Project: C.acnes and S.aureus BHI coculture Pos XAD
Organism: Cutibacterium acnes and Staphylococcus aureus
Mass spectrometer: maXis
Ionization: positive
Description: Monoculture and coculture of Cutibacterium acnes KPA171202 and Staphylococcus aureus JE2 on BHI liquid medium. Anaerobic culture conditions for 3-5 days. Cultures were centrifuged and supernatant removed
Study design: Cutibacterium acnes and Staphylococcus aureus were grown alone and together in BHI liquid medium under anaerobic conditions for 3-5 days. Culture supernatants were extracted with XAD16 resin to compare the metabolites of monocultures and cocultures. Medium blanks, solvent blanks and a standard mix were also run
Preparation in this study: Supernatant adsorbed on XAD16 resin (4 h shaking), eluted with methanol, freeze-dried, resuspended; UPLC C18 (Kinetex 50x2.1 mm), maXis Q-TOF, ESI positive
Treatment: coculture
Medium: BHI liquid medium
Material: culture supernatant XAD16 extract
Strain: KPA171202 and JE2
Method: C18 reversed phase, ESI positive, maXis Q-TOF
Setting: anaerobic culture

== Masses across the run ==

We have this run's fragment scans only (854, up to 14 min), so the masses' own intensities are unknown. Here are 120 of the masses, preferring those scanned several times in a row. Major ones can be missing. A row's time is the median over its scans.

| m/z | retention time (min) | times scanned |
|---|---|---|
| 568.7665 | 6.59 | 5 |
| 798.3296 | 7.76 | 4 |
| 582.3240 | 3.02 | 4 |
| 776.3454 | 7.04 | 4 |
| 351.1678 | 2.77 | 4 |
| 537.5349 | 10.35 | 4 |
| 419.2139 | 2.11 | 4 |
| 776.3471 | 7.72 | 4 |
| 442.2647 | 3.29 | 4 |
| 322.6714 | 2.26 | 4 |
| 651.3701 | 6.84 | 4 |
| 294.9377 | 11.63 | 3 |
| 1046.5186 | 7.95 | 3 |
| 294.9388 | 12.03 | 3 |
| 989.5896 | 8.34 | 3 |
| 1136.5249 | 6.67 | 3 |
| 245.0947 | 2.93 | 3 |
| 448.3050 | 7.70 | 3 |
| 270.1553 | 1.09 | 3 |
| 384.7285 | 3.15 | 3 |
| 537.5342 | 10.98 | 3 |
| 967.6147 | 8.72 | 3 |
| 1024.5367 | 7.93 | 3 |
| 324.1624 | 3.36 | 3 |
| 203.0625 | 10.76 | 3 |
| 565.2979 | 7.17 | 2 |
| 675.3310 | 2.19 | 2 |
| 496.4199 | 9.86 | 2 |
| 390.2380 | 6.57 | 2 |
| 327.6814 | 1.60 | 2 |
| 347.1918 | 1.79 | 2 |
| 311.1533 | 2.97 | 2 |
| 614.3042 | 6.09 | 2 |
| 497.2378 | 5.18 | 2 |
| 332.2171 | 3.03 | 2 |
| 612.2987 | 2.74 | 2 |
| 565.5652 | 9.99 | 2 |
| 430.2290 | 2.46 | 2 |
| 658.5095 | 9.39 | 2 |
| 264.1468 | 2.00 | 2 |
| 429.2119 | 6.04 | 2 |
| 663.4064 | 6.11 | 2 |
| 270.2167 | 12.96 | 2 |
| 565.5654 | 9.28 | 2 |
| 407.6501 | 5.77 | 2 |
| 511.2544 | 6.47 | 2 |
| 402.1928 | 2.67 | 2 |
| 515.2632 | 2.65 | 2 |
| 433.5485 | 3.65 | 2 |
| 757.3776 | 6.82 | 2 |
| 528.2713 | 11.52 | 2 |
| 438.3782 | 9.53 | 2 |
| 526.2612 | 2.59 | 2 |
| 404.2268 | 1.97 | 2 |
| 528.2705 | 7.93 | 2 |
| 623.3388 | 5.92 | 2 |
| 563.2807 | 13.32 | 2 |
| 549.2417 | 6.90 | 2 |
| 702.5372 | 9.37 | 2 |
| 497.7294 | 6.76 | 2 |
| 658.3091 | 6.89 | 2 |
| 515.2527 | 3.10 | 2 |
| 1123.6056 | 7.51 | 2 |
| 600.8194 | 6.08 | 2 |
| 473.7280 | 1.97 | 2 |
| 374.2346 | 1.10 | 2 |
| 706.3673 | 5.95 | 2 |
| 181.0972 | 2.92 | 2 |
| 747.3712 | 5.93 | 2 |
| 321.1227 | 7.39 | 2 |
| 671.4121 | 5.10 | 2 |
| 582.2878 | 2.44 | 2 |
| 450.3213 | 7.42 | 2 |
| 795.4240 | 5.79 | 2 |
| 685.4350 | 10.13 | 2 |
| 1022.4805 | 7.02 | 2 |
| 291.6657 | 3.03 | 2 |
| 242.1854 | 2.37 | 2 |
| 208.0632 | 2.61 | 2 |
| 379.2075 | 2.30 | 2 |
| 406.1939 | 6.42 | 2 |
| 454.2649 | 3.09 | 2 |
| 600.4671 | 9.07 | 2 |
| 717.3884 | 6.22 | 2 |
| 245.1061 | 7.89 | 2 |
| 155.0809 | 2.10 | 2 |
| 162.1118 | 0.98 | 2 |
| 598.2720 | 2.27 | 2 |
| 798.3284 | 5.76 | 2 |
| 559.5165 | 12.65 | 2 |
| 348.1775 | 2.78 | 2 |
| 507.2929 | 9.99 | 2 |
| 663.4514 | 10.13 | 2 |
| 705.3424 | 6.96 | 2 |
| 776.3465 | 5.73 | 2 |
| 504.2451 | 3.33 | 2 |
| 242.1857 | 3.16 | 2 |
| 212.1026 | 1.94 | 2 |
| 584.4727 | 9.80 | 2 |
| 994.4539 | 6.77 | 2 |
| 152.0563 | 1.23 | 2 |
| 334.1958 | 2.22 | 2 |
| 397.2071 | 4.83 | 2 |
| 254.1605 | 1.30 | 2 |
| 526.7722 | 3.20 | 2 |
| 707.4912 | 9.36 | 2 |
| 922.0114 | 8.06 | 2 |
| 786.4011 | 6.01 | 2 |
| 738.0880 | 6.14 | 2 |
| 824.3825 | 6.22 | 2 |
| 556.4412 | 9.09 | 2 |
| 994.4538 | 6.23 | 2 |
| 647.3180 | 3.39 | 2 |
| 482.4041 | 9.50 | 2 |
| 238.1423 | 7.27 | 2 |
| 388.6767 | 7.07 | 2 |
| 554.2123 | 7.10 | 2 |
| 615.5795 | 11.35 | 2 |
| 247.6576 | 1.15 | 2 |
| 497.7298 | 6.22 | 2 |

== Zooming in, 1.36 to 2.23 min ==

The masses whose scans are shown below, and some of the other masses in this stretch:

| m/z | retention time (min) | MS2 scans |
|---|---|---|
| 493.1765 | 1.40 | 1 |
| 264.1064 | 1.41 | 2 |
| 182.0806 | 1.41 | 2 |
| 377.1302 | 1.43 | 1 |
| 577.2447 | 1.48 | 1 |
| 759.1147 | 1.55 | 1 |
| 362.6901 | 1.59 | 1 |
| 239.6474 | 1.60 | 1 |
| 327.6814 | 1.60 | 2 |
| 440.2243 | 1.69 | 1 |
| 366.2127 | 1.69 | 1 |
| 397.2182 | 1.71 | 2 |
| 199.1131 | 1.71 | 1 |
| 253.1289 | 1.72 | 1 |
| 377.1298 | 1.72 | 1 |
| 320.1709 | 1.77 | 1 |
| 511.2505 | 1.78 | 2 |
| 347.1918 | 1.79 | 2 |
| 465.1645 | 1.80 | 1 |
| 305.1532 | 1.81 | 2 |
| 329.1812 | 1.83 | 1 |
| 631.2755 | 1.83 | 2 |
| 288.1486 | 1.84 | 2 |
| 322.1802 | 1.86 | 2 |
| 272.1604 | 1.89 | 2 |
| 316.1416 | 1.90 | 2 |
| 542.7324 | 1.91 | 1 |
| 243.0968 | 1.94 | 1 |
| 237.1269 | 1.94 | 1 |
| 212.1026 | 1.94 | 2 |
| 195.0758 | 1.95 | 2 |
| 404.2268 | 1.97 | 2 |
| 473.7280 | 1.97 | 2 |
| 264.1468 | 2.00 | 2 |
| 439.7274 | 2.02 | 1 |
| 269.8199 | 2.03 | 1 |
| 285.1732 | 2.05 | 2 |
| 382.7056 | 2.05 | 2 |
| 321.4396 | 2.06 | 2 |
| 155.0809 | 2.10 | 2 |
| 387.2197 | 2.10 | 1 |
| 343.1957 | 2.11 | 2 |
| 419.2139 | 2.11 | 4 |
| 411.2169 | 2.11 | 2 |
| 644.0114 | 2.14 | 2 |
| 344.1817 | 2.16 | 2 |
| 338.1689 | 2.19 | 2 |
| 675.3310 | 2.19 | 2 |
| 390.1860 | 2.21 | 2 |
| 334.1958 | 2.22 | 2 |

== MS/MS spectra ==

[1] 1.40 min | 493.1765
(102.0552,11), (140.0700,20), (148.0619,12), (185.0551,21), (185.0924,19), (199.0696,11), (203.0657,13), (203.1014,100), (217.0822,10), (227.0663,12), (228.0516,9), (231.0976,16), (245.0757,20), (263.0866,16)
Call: C18H29N4O12+; most likely C18H28N4O12 as [M+H]+. No structure assigned. Estimated probability 0.90. Likely class: Polypeptides.
Possible structures for C18H28N4O12 [M+H]+ (probability): CC(O)C(N)C(=O)NC(CCC(=O)O)C(=O)NC(CC(=O)O)C(=O)NC(CCC(=O)O)C(=O)O (in silico): 0.12; something else: 0.88
Assigned peaks: 102.0552 = C4H8NO2+; 140.0700 = C7H10NO2+; 148.0619 = C8H8N2O+•; 185.0551 = C7H9N2O4+; 185.0924 = C8H13N2O3+; 199.0696 = C8H11N2O4+; 203.0657 = C7H11N2O5+; 203.1014 = C8H15N2O4+; 217.0822 = C8H13N2O5+; 227.0663 = C9H11N2O5+; 231.0976 = C9H15N2O5+; 245.0757 = C9H13N2O6+; 263.0866 = C9H15N2O7+

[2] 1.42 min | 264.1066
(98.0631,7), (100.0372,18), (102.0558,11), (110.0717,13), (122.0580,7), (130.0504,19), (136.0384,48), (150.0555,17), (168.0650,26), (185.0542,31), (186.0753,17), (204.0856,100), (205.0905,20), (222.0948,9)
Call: C10H18NO7+; most likely C10H17NO7 as [M+H]+. No structure assigned. This scan alone may not settle the call. Estimated probability 0.81.
Assigned peaks: 130.0504 = C5H8NO3+; 136.0384 = C7H6NO2+; 168.0650 = C8H10NO3+; 186.0753 = C8H12NO4+ loss of C2H6O3; 204.0856 = C8H14NO5+ loss of C2H4O2

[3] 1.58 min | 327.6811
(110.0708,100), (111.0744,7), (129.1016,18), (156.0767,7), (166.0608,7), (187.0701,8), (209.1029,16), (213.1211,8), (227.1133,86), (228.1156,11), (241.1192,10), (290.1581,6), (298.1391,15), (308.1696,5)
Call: Small ions: 110.0708 C5H8N3+. Commonly read as 110.0708 (histidine immonium), though other structures fit.

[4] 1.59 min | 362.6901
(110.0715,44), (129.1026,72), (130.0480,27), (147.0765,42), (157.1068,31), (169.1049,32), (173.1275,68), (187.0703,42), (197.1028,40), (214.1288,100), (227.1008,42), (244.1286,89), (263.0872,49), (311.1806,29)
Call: Small ions: 129.1026 C6H13N2O+.

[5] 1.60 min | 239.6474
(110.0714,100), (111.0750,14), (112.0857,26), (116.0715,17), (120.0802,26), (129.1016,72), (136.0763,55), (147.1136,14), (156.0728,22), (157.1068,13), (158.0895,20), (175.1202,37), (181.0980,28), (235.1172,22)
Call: Unassigned.

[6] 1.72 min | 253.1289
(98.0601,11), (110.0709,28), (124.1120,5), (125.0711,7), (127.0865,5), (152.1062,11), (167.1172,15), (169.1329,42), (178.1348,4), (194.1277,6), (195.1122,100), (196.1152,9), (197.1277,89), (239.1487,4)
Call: [M+H]+ of C11H16N4O3; a weak lead is Pro-His, O=C(O)C(Cc1cnc[nH]1)NC(=O)C1CCCN1 or something close to it. Estimated probability 0.51.
Possible structures for C11H16N4O3 [M+H]+ (probability): Pro-His, O=C(O)C(Cc1cnc[nH]1)NC(=O)C1CCCN1: 0.39; Histidylproline, NC(Cc1c[nH]cn1)C(=O)N1CCCC1C(=O)O: 0.06; something else: 0.55
Assigned peaks: 98.0601 = C5H8NO+; 110.0709 = C5H8N3+; 124.1120 = C8H14N+; 125.0711 = C6H9N2O+; 127.0865 = C6H11N2O+; 152.1062 = C9H14NO+; 167.1172 = C9H15N2O+ loss of C2H2N2O2; 169.1329 = C9H17N2O+ loss of C2N2O2; 194.1277 = C10H16N3O+ loss of CHNO2; 195.1122 = C10H15N2O2+ loss of CH2N2O; 197.1277 = C10H17N2O2+ loss of CN2O

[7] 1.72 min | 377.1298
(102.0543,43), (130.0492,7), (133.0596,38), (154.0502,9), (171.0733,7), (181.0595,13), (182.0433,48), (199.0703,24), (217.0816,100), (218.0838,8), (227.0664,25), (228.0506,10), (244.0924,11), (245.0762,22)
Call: [M+H]+ of C13H20N4O9; a weak lead is Asp-Glu-Asn, NC(=O)CC(NC(=O)C(CCC(=O)O)NC(=O)C(N)CC(=O)O)C(=O)O or something close to it. Estimated probability 0.64.
Assigned peaks: 102.0543 = C4H8NO2+; 130.0492 = C5H8NO3+; 133.0596 = C4H9N2O3+; 154.0502 = C7H8NO3+; 181.0595 = C8H9N2O3+; 182.0433 = C8H8NO4+; 199.0703 = C8H11N2O4+; 217.0816 = C8H13N2O5+; 227.0664 = C9H11N2O5+; 228.0506 = C9H10NO6+; 244.0924 = C9H14N3O5+; 245.0762 = C9H13N2O6+

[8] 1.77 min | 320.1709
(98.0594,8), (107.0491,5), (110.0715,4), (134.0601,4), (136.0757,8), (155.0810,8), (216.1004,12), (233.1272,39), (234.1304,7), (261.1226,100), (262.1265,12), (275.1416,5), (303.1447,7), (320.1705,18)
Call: [M+H]+ of C15H21N5O3; a weak lead is N=C(N)NCCCC1NC(=O)C(Cc2ccc(O)cc2)NC1=O or something close to it. Estimated probability 0.66.
Assigned peaks: 98.0594 = C5H8NO+; 107.0491 = C7H7O+; 110.0715 = C5H8N3+; 134.0601 = C8H8NO+; 136.0757 = C8H10NO+; 155.0810 = C7H11N2O2+; 216.1004 = C13H14NO2+; 233.1272 = C13H17N2O2+ loss of C2H5N3O; 261.1226 = C14H17N2O3+ loss of CH5N3; 303.1447 = C15H19N4O3+ loss of NH3; 320.1705 = C15H22N5O3+ precursor

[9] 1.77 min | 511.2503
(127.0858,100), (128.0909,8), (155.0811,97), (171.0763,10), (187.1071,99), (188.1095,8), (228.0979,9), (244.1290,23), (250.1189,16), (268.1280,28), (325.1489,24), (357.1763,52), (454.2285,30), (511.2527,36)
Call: [M+H]+ of C22H34N6O8; a weak lead is CC(NC(=O)C1CCCN1C(=O)CNC(=O)C1CC(O)CN1C(=O)C1CCCN1C(=O)CN)C(=O)O or something close to it. Estimated probability 0.57.
Assigned peaks: 127.0858 = C6H11N2O+; 155.0811 = C7H11N2O2+; 171.0763 = C7H11N2O3+; 187.1071 = C8H15N2O3+; 228.0979 = C9H14N3O4+; 244.1290 = C10H18N3O4+; 268.1280 = C12H18N3O4+; 325.1489 = C14H21N4O5+; 357.1763 = C15H25N4O6+; 454.2285 = C20H32N5O7+ loss of C2H3NO; 511.2527 = C22H35N6O8+ precursor

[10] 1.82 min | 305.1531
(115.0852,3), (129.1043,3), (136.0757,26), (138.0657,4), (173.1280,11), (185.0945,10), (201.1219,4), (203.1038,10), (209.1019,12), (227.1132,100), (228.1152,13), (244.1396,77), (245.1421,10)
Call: Small ions: 173.1280 C8H17N2O2+.

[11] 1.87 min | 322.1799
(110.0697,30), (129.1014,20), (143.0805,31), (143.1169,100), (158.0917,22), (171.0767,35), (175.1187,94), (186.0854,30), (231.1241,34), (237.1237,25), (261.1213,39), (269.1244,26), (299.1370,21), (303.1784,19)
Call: Small ions: 158.0917 C6H12N3O2+, 143.0805 C6H11N2O2+.

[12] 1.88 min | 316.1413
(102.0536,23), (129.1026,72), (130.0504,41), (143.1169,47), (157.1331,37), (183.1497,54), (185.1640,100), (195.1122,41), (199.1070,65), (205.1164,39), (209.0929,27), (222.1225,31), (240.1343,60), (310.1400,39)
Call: Small ions: 157.1331 C8H17N2O+, 129.1026 C6H13N2O+. Formula candidates: C13H23N3O4P+ 0.11.

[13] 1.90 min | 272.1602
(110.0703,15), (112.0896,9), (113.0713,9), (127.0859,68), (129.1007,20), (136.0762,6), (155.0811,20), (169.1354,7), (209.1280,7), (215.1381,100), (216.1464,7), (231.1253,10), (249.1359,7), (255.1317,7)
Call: [M+H]+ of C12H21N3O4; a weak lead is Gly-Pro-Val, CC(C)C(NC(=O)C1CCCN1C(=O)CN)C(=O)O or something close to it. Estimated probability 0.62.
Assigned peaks: 110.0703 = C5H8N3+; 113.0713 = C5H9N2O+; 127.0859 = C6H11N2O+; 136.0762 = C8H10NO+; 155.0811 = C7H11N2O2+; 209.1280 = C11H17N2O2+ loss of CH5NO2; 215.1381 = C10H19N2O3+ loss of C2H3NO; 255.1317 = C12H19N2O4+ loss of NH3

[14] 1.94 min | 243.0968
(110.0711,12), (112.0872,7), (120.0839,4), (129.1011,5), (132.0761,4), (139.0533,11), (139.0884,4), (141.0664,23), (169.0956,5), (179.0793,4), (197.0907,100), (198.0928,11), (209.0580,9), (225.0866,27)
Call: C10H15N2O5+; most likely C10H14N2O5 as [M+H]+. No structure assigned. This scan alone may not settle the call. Estimated probability 0.89.
Assigned peaks: 129.1011 = C6H13N2O+; 141.0664 = C6H9N2O2+; 169.0956 = C8H13N2O2+ loss of C2H2O3; 197.0907 = C9H13N2O3+ loss of CH2O2; 225.0866 = C10H13N2O4+ loss of H2O

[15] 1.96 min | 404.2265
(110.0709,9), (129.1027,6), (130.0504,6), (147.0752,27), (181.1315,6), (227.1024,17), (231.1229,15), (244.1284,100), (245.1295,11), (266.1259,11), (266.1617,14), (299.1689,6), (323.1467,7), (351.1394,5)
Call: Small ions: 147.0752 C5H11N2O3+, 129.1027 C6H13N2O+, 110.0709 C5H8N3+.

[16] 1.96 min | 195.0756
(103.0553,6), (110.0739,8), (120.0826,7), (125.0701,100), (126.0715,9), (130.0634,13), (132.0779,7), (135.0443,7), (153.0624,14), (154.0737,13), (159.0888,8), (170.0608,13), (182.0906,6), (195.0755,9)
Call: C9H11N2O3+; most likely C9H10N2O3 as [M+H]+. No structure assigned. This scan alone may not settle the call. Estimated probability 0.78.
Assigned peaks: 125.0701 = C6H9N2O+ loss of C3H2O2; 135.0443 = C8H7O2+ loss of CH4N2O; 154.0737 = C7H10N2O2+•; 195.0755 = C9H11N2O3+ precursor

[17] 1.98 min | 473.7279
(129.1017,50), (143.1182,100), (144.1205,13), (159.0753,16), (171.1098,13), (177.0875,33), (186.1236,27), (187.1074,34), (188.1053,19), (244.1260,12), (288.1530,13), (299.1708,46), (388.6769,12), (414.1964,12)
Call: Small ions: 159.0753 C6H11N2O3+, 143.1182 C7H15N2O+.

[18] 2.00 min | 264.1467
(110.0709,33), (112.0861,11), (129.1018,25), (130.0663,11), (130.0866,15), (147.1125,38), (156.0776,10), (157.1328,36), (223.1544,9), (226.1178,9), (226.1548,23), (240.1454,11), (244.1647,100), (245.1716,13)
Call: Small ions: 147.1125 C6H15N2O2+, 130.0866 C6H12NO2+, 129.1018 C6H13N2O+, 112.0861 C5H10N3+.

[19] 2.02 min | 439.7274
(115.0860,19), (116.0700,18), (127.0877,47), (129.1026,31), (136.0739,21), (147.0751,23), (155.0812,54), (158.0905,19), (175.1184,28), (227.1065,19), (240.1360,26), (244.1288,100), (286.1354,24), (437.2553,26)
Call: Small ions: 155.0812 C7H11N2O2+, 147.0751 C5H11N2O3+, 129.1026 C6H13N2O+, 116.0700 C5H10NO2+, 115.0860 C5H11N2O+.

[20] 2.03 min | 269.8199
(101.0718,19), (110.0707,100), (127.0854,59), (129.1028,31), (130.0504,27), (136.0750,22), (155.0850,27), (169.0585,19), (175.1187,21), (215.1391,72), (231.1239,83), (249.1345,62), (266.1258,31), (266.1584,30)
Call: Not annotated.

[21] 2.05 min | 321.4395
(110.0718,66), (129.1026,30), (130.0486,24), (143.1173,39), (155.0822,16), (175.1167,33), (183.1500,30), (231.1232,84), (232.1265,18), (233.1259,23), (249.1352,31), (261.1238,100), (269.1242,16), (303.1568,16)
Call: Not annotated.

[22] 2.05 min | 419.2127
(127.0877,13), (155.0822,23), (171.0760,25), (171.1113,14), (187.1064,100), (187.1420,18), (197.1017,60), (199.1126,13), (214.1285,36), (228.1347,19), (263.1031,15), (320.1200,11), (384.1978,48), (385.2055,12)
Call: Small ions: 171.0760 C7H11N2O3+.

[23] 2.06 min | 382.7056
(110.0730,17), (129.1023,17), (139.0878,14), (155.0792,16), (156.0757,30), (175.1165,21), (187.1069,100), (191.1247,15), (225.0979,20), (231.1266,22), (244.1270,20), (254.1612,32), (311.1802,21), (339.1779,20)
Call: Small ions: 156.0757 C6H10N3O2+, 129.1023 C6H13N2O+.

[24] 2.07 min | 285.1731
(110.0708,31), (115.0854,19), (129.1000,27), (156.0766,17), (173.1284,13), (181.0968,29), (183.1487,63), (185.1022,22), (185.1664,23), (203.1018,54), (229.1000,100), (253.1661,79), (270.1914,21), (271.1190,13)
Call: Small ions: 115.0854 C5H11N2O+, 110.0708 C5H8N3+. Commonly read as 110.0708 (histidine immonium), though other structures fit.

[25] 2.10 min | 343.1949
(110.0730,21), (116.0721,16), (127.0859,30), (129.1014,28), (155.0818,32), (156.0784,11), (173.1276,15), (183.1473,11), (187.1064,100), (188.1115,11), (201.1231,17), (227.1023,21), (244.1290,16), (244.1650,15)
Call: C15H27N4O5+; most likely C15H26N4O5 as [M+H]+. No structure assigned. This scan alone may not settle the call. Estimated probability 0.88.
Possible structures for C15H26N4O5 [M+H]+ (probability): CC(NC(=O)C1CCCN1C(=O)CNC(=O)C(N)C(C)C)C(=O)O (in silico): 0.10; something else: 0.90
Assigned peaks: 127.0859 = C6H11N2O+; 129.1014 = C6H13N2O+; 155.0818 = C7H11N2O2+; 173.1276 = C8H17N2O2+; 187.1064 = C8H15N2O3+; 201.1231 = C9H17N2O3+; 227.1023 = C10H15N2O4+; 244.1290 = C10H18N3O4+ loss of C5H9NO; 244.1650 = C11H22N3O3+ loss of C4H5NO2

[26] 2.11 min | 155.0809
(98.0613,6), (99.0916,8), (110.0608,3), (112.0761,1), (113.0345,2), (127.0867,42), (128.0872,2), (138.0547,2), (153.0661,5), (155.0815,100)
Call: Likely Cyclo-prolylglycine, O=C1NCC(=O)N2CCCC12 or a close isomer (C7H10N2O2, [M+H]+). Estimated probability 0.87. Likely class: Carboxylic acids and derivatives.
Assigned peaks: 99.0916 = C5H11N2+ loss of C2O2; 127.0867 = C6H11N2O+ loss of CO; 138.0547 = C7H8NO2+ loss of NH3; 155.0815 = C7H11N2O2+ precursor

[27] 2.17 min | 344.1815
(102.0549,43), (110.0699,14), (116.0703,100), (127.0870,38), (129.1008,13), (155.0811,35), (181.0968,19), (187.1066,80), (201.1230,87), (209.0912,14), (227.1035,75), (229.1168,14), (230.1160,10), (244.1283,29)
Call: Best ion formula, uncertain: C15H26N3O6+. Estimated probability 0.87.
Assigned peaks: 102.0549 = C4H8NO2+; 110.0699 = C5H8N3+; 116.0703 = C5H10NO2+; 127.0870 = C6H11N2O+; 129.1008 = C6H13N2O+; 155.0811 = C7H11N2O2+; 181.0968 = C9H13N2O2+; 187.1066 = C8H15N2O3+; 201.1230 = C9H17N2O3+; 209.0912 = C10H13N2O3+; 227.1035 = C13H13N3O+•; 229.1168 = C10H17N2O4+; 230.1160 = C14H16NO2+; 244.1283 = C10H18N3O4+

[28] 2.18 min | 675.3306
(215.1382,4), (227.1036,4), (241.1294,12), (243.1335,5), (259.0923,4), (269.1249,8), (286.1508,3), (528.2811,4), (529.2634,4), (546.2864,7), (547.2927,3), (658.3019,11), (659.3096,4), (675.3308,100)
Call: C27H47N8O12+; most likely C27H46N8O12 as [M+H]+. No structure assigned. Estimated probability 0.87.
Possible structures for C27H46N8O12 [M+H]+ (probability): CC(C)CC(NC(=O)C(CCC(=O)O)NC(=O)C(N)CCCN=C(N)N)C(=O)NC(CCC(=O)O)C(=O)NC(CCC(=O)O)C(=O)O: 0.16; CCC(C)C(NC(=O)C(CCC(=O)O)NC(=O)C(N)CCCNC(=N)N)C(=O)NC(CCC(=O)O)C(=O)NC(CCC(=O)O)C(=O)O (in silico): 0.05; something else: 0.79
Assigned peaks: 215.1382 = C10H19N2O3+; 227.1036 = C11H11N6+; 241.1294 = C10H17N4O3+; 286.1508 = C11H20N5O4+; 546.2864 = C22H40N7O9+; 658.3019 = C27H44N7O12+ loss of NH3; 659.3096 = C27H45N7O12+•; 675.3308 = C27H47N8O12+ precursor

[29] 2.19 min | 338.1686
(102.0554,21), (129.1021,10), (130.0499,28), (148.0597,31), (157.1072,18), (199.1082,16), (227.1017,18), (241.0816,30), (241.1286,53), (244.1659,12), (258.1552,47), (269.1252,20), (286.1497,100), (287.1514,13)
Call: Small ions: 157.1072 C6H13N4O+, 130.0499 C5H8NO3+, 129.1021 C6H13N2O+, 102.0554 C4H8NO2+.

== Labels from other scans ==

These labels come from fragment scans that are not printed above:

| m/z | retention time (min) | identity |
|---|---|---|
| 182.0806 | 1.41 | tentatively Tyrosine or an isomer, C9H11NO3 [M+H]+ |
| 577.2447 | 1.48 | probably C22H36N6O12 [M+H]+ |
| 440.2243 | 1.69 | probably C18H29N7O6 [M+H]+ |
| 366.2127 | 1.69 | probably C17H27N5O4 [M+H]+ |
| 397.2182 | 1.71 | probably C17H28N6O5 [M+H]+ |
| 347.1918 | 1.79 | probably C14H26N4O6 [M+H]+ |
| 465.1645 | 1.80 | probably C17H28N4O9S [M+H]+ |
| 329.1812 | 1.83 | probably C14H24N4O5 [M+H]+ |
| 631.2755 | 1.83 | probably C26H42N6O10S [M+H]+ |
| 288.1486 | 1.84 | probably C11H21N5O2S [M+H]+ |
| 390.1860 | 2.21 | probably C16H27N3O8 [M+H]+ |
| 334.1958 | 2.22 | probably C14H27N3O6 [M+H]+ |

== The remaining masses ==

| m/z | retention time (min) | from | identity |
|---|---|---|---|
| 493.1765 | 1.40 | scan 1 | probably C18H28N4O12 [M+H]+ |
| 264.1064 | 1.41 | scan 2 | probably C10H17NO7 [M+H]+ |
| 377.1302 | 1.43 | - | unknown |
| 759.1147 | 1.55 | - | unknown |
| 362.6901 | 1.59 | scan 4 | unknown |
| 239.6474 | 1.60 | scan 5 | unknown |
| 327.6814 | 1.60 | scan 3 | unknown |
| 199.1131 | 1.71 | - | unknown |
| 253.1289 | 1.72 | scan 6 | tentatively Pro-His or an isomer, C11H16N4O3 [M+H]+ |
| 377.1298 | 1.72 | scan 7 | tentatively Asp-Glu-Asn or an isomer, C13H20N4O9 [M+H]+ |
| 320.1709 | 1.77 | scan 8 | tentatively N=C(N)NCCCC1NC(=O)C(Cc2ccc(O)cc2)NC1=O or an isomer, C15H21N5O3 [M+H]+ |
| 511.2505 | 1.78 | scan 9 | tentatively CC(NC(=O)C1CCCN1C(=O)CNC(=O)C1CC(O)CN1C(=O)C1CCCN1C(=O)CN)C(=O)O or an isomer, C22H34N6O8 [M+H]+ |
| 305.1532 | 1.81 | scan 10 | unknown |
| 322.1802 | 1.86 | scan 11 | unknown |
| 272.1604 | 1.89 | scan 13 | tentatively Gly-Pro-Val or an isomer, C12H21N3O4 [M+H]+ |
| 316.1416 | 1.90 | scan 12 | unknown |
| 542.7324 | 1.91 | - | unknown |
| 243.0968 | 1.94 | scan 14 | probably C10H14N2O5 [M+H]+ |
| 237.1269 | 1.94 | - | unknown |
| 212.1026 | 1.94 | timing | probably [M+NH4]+ of the molecule that gives 195.0758 (C9H10N2O3) |
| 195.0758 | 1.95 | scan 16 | probably C9H10N2O3 [M+H]+ |
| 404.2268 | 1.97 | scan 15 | unknown |
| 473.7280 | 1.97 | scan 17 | unknown |
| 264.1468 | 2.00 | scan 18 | unknown |
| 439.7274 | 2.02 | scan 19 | unknown |
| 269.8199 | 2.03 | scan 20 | unknown |
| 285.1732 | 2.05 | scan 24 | unknown |
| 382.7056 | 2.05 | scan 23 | unknown |
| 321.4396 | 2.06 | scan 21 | unknown |
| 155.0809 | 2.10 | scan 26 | likely Cyclo-prolylglycine or an isomer, C7H10N2O2 [M+H]+ |
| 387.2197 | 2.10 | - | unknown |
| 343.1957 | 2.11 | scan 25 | probably C15H26N4O5 [M+H]+ |
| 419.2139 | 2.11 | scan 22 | unknown |
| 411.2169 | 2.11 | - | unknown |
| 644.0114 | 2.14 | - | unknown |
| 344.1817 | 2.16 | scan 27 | tentatively C15H26N3O6+ |
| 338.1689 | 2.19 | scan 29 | unknown |
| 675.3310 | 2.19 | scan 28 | probably C27H46N8O12 [M+H]+ |

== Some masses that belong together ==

- At 1.95 min, 2 masses probably come from one molecule, C9H10N2O3: 195.0758 [M+H]+ and 212.1026 [M+NH4]+.